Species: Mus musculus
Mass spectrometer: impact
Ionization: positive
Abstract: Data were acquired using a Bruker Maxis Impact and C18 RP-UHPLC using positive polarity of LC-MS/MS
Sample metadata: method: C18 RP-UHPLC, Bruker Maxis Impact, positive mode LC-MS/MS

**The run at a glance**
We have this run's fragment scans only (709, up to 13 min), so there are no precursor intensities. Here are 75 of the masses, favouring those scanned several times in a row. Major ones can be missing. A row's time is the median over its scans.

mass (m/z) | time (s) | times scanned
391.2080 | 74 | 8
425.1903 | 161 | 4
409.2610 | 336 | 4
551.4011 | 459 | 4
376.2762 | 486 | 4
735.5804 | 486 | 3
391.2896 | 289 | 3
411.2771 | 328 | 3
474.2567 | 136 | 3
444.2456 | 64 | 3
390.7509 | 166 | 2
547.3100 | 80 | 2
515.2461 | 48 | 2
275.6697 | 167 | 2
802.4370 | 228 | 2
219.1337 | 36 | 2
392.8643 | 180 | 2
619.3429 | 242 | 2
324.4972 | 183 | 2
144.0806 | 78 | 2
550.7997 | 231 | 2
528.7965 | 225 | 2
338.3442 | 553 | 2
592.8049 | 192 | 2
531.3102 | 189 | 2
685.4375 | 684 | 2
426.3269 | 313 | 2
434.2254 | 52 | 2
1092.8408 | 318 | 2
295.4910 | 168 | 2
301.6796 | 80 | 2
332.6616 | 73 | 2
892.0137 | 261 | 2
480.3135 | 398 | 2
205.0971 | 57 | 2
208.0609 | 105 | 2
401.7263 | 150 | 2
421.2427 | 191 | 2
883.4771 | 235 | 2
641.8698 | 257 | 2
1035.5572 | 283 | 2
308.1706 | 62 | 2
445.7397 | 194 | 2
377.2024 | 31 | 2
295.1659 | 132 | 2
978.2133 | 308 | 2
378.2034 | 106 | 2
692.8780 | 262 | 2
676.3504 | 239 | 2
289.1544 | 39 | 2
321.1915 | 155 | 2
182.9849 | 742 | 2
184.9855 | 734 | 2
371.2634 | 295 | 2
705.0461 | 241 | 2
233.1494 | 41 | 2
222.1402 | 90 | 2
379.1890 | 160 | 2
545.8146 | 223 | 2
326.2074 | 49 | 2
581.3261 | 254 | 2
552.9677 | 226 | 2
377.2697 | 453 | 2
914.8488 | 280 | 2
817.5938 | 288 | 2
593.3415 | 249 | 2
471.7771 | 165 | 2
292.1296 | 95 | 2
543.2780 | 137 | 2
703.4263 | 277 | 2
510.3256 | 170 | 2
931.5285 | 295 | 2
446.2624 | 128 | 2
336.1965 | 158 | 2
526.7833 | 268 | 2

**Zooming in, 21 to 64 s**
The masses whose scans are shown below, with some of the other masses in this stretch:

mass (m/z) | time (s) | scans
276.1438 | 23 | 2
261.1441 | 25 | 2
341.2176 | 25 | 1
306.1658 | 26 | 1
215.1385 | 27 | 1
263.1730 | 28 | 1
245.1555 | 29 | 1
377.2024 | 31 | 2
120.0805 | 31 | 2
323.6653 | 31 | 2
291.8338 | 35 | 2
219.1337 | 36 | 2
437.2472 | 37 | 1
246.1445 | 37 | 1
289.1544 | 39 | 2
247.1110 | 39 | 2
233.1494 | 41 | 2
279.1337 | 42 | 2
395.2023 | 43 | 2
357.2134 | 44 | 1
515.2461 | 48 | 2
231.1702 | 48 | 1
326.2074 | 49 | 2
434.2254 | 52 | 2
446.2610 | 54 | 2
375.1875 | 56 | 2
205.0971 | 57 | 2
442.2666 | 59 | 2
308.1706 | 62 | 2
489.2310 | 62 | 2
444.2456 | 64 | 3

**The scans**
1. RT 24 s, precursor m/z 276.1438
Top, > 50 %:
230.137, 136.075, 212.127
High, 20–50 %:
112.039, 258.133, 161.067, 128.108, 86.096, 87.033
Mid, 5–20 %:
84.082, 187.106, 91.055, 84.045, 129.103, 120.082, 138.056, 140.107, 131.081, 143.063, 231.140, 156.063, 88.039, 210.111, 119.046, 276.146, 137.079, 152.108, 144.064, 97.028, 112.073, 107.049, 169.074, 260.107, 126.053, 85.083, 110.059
Composition C12H22NO6+; not identified further. Class: Carboxylic acids and derivatives.
Peaks: 84.045 = C4H6NO+; 84.082 = C5H10N+; 86.096 = C5H12N+; 88.039 = C3H6NO2+; 91.055 = C7H7+; 97.028 = C5H5O2+; 107.049 = C7H7O+; 110.059 = C6H8NO+; 112.039 = C5H6NO2+; 128.108 = C7H14NO+; 136.075 = C8H10NO+; 138.056 = C7H8NO2+; 140.107 = C8H14NO+; 144.064 = C6H10NO3+; 152.108 = C9H14NO+; 212.127 = C11H18NO3+; 230.137 = C11H20NO4+; 258.133 = C12H20NO5+; 276.146 = precursor

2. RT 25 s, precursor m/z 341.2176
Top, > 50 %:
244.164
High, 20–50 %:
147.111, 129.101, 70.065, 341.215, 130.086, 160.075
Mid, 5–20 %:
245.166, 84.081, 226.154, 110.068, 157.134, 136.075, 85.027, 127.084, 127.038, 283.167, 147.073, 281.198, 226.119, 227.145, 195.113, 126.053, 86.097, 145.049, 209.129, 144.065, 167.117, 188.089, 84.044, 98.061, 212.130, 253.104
Formula C16H28N4O4, ion [M+H]+. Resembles prolylprolyllysine (NCCCCC(NC(=O)C1CCCN1C(=O)C1CCCN1)C(=O)O) but not peak for peak; possibly an isomer. Compound class: Organic Polymers / Polypeptides.
Peaks: 70.065 = C4H8N+; 84.044 = C4H6NO+; 84.081 = C5H10N+; 86.097 = C5H12N+; 98.061 = C5H8NO+; 127.038 = C6H7O3+; 130.086 = C6H12NO2+; 136.075 = C8H10NO+; 147.111 = C6H15N2O2+; 157.134 = C8H17N2O+; 167.117 = C9H15N2O+; 195.113 = C10H15N2O2+; 209.129 = C11H17N2O2+; 226.154 = C11H20N3O2+; 244.164 = C11H22N3O3+; 341.215 = precursor

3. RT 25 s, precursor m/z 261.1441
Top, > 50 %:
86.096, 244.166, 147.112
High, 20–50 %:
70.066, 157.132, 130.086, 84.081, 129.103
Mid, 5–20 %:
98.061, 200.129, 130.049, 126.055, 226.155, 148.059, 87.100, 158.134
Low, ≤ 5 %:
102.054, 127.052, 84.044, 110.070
Likely formula C11H20N2O5 ([M+H]+, ion C11H21N2O5+). Class: Carboxylic acids and derivatives.
Peaks: 70.066 = C4H8N+; 84.044 = C4H6NO+; 84.081 = C5H10N+; 86.096 = C5H12N+; 98.061 = C5H8NO+; 102.054 = C4H8NO2+; 126.055 = C6H8NO2+; 130.049 = C5H8NO3+; 130.086 = C6H12NO2+; 147.112 = C6H15N2O2+; 148.059 = C5H10NO4+; 157.132 = C8H17N2O+; 200.129 = C10H18NO3+

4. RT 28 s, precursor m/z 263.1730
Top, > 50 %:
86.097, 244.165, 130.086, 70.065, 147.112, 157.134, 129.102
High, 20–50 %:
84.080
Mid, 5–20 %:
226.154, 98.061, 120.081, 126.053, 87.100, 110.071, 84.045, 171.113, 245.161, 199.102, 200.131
By mass alone: 86.097 C5H12N+, 84.080 C5H10N+, 70.065 C4H8N+. No formula scored well. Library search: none.

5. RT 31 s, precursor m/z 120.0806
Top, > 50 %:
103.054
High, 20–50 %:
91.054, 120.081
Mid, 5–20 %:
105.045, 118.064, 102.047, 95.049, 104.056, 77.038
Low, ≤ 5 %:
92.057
Composition C8H10N+; not identified further.
Peaks: 77.038 = C6H5+; 91.054 = C7H7+; 103.054 = C8H7+

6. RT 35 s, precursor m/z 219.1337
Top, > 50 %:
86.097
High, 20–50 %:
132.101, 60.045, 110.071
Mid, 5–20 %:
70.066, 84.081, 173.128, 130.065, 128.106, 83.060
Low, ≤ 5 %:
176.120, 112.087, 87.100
Best ion formula, uncertain: C9H19N2O4+. Class: Carboxylic acids and derivatives.
Peaks: 60.045 = C2H6NO+; 70.066 = C4H8N+; 83.060 = C4H7N2+; 84.081 = C5H10N+; 86.097 = C5H12N+; 128.106 = C7H14NO+; 130.065 = C9H8N+; 132.101 = C6H14NO2+; 173.128 = C8H17N2O2+

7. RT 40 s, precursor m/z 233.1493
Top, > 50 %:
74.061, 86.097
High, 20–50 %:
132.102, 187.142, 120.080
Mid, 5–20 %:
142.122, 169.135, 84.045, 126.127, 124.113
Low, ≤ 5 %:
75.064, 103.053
C10H20N2O4, [M+H]+: Threonylleucine or an isomer (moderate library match). CC(C)CC(NC(=O)C(N)C(C)O)C(=O)O. Class: Carboxylic acids and derivatives.
Peaks: 74.061 = C3H8NO+; 84.045 = C4H6NO+; 86.097 = C5H12N+; 132.102 = C6H14NO2+; 142.122 = C8H16NO+; 169.135 = C9H17N2O+; 187.142 = C9H19N2O2+

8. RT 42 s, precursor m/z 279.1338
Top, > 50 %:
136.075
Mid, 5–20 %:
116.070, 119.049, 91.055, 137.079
[M+H]+ of tyrosyl-proline (C14H18N2O4); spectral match. NC(Cc1ccc(O)cc1)C(=O)N1CCCC1C(=O)O. Class: Organic acids and derivatives / Carboxylic acids and derivatives.
Peaks: 91.055 = C7H7+ benzyl/tropylium; 116.070 = C5H10NO2+ (piece *N1CCCC1C(=O)O); 119.049 = C8H7O+; 136.075 = C8H10NO+ tyrosine immonium

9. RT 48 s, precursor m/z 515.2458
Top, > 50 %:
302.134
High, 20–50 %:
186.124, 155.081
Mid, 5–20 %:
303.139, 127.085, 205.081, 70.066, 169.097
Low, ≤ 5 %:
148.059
Likely formula C21H34N6O9 ([M+H]+, ion C21H35N6O9+). Class: Carboxylic acids and derivatives.
Peaks: 70.066 = C4H8N+; 155.081 = C7H11N2O2+; 169.097 = C8H13N2O2+; 186.124 = C8H16N3O2+; 205.081 = C7H13N2O5+
Ranked candidates for C21H34N6O9 [M+H]+: CC(C)C(NC(=O)C(N)CC(N)=O)C(=O)N1CCCC1C(=O)NCC(=O)NC(CCC(=O)O)C(=O)O (in silico) 0.21; other 0.79

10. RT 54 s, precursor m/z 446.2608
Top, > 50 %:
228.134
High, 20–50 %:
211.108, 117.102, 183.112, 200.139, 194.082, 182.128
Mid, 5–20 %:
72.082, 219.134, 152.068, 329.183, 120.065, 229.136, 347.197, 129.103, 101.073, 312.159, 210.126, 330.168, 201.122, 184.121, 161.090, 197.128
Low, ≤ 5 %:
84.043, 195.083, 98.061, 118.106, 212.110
Likely formula C19H35N5O7 ([M+H]+, ion C19H36N5O7+).
Peaks: 72.082 = C4H10N+; 98.061 = C5H8NO+; 117.102 = C5H13N2O+; 182.128 = C9H16N3O+; 183.112 = C9H15N2O2+; 184.121 = C7H14N5O+; 194.082 = C10H12NO3+; 197.128 = C10H17N2O2+; 200.139 = C9H18N3O2+; 211.108 = C10H15N2O3+; 219.134 = C9H19N2O4+; 228.134 = C10H18N3O3+; 329.183 = C14H25N4O5+; 330.168 = C14H24N3O6+
Ranked candidates for C19H35N5O7 [M+H]+: CC(C)C(N)C(=O)NC(CCC(N)=O)C(=O)NC(C(=O)NC(C(=O)O)C(C)O)C(C)C (in silico) 0.19; other 0.81

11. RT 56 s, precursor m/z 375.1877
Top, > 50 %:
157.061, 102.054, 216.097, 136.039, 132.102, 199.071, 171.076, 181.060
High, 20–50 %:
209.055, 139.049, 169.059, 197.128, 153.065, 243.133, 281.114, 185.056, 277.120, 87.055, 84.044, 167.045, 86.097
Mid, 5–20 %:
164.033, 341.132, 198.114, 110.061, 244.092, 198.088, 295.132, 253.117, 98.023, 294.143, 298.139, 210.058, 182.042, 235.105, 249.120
Likely formula C15H26N4O7 ([M+H]+, ion C15H27N4O7+).
Peaks: 84.044 = C4H6NO+; 86.097 = C5H12N+; 87.055 = C3H7N2O+; 98.023 = C4H4NO2+; 102.054 = C4H8NO2+; 110.061 = C6H8NO+; 132.102 = C6H14NO2+; 136.039 = C7H6NO2+; 139.049 = C6H7N2O2+; 153.065 = C7H9N2O2+; 157.061 = C6H9N2O3+; 164.033 = C8H6NO3+; 167.045 = C7H7N2O3+; 171.076 = C7H11N2O3+; 181.060 = C8H9N2O3+; 182.042 = C3H8N3O6+; 185.056 = C7H9N2O4+; 197.128 = C10H17N2O2+; 198.088 = C8H12N3O3+; 198.114 = C10H16NO3+; 199.071 = C8H11N2O4+; 216.097 = C8H14N3O4+; 235.105 = C7H15N4O5+; 244.092 = C9H14N3O5+; 249.120 = C8H17N4O5+; 277.120 = C14H17N2O4+; 281.114 = C13H17N2O5+; 294.143 = C14H20N3O4+; 295.132 = C14H19N2O5+; 298.139 = C13H20N3O5+
Ranked candidates for C15H26N4O7 [M+H]+: Asn-Glu-Leu, CC(C)CC(NC(=O)C(CCC(=O)O)NC(=O)C(N)CC(N)=O)C(=O)O 0.13; Asn-Glu-Ile, CCC(C)C(NC(=O)C(CCC(=O)O)NC(=O)C(N)CC(N)=O)C(=O)O 0.09; other 0.78

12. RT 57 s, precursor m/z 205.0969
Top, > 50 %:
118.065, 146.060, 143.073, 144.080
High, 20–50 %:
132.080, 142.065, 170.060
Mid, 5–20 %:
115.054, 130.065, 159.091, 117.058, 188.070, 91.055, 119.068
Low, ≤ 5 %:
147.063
Tryptophan, C11H12N2O2, [M+H]+, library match (level 2). SMILES NC(Cc1c[nH]c2ccccc12)C(=O)O. (Organoheterocyclic compounds / Indoles and derivatives).
Peaks: 91.055 = C7H7+; 115.054 = C9H7+; 118.065 = C8H8N+ (piece *c1c[nH]c2ccccc12); 130.065 = C9H8N+ indolylmethyl (quinolinium); 132.080 = C9H10N+ (piece *Cc1c[nH]c2ccccc12); 142.065 = C10H8N+; 144.080 = C10H10N+; 146.060 = C9H8NO+; 159.091 = C10H11N2+ tryptophan immonium; 170.060 = C11H8NO+; 188.070 = C11H10NO2+

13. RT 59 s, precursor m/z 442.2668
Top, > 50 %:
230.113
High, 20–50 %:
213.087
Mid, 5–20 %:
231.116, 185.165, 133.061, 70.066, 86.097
Likely formula C20H35N5O6 ([M+H]+, ion C20H36N5O6+).
Peaks: 70.066 = C4H8N+; 86.097 = C5H12N+; 133.061 = C4H9N2O3+; 185.165 = C10H21N2O+; 213.087 = C9H13N2O4+; 230.113 = C9H16N3O4+
Ranked candidates for C20H35N5O6 [M+H]+: CCC(C)C(N)C(=O)NC(C(=O)N1CCCC1C(=O)NC(CC(N)=O)C(=O)O)C(C)C (in silico) 0.10; CC(C)CC(N)C(=O)NC(C(=O)N1CCCC1C(=O)NC(CC(N)=O)C(=O)O)C(C)C (in silico) 0.07; other 0.83

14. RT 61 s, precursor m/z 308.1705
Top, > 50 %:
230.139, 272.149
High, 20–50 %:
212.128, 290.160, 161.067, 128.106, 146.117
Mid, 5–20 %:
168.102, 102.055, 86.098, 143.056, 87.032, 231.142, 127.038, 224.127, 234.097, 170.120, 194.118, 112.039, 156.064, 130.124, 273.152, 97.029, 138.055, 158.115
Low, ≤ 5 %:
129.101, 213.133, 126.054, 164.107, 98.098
Likely formula C13H25NO7 ([M+H]+, ion C13H26NO7+). Class: Carboxylic acids and derivatives.
Peaks: 86.098 = C5H12N+; 97.029 = C5H5O2+; 98.098 = C6H12N+; 102.055 = C4H8NO2+; 112.039 = C5H6NO2+; 126.054 = C6H8NO2+; 127.038 = C6H7O3+; 128.106 = C7H14NO+; 130.124 = C7H16NO+; 138.055 = C7H8NO2+; 146.117 = C7H16NO2+; 156.064 = C7H10NO3+; 164.107 = C10H14NO+; 168.102 = C9H14NO2+; 170.120 = C9H16NO2+; 194.118 = C11H16NO2+; 212.128 = C11H18NO3+; 224.127 = C12H18NO3+; 230.139 = C11H20NO4+; 234.097 = C9H16NO6+; 272.149 = C13H22NO5+; 290.160 = C13H24NO6+

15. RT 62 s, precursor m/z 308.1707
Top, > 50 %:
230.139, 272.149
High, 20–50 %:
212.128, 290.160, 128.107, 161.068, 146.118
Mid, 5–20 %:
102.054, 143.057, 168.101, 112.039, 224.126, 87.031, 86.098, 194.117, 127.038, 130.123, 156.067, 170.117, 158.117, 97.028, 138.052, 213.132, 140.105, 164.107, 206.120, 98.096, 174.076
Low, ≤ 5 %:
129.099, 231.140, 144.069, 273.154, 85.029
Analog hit: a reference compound | CC(C)(C)C(N)C(=O)OCC(=O)C(O)C(O)C(O)CO | [M+H]+ | delta +14.0157 | +CH2. Formula C13H25NO7, [M+H]+. The scaffold is a hypothesis.
Peaks: 85.029 = C4H5O2+; 86.098 = C5H12N+; 97.028 = C5H5O2+; 98.096 = C6H12N+; 128.107 = C7H14NO+; 130.123 = C7H16NO+; 146.118 = C7H16NO2+; 156.067 = C7H10NO3+; 158.117 = C8H16NO2+; 164.107 = C10H14NO+; 168.101 = C9H14NO2+; 170.117 = C9H16NO2+; 212.128 = C11H18NO3+; 230.139 = C11H20NO4+; 272.149 = C13H22NO5+; 290.160 = C13H24NO6+

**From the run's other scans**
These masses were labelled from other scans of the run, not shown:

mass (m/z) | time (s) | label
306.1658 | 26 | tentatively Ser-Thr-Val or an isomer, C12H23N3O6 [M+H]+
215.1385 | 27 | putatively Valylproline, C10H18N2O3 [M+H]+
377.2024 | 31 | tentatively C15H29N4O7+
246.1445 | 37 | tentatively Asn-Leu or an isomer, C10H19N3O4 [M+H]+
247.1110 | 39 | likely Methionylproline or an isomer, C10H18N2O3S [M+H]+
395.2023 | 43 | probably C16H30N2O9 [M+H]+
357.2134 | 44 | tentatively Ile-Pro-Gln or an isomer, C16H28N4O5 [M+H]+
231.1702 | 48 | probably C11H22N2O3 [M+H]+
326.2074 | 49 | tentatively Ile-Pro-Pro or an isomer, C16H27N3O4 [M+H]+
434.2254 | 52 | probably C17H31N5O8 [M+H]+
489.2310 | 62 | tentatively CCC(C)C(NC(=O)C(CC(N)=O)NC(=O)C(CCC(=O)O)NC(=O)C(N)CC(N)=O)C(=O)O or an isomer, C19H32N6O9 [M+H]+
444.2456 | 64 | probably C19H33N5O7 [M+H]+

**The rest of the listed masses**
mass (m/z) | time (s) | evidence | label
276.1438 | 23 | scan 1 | C12H22NO6+
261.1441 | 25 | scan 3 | probably C11H20N2O5 [M+H]+
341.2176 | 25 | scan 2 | tentatively prolylprolyllysine or an isomer, C16H28N4O4 [M+H]+
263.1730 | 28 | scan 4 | unlabelled
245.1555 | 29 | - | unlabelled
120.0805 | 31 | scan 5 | C8H10N+
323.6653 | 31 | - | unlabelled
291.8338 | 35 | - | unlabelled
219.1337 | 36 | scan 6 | tentatively C9H19N2O4+
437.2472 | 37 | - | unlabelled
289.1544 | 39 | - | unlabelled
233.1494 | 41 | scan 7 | tentatively Threonylleucine or an isomer, C10H20N2O4 [M+H]+
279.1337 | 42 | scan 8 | putatively tyrosyl-proline, C14H18N2O4 [M+H]+
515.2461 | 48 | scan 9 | probably C21H34N6O9 [M+H]+
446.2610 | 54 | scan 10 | probably C19H35N5O7 [M+H]+
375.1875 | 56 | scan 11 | probably C15H26N4O7 [M+H]+
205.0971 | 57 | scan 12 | putatively Tryptophan, C11H12N2O2 [M+H]+
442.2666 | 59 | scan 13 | probably C20H35N5O6 [M+H]+
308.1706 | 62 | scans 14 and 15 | probably C13H25NO7 [M+H]+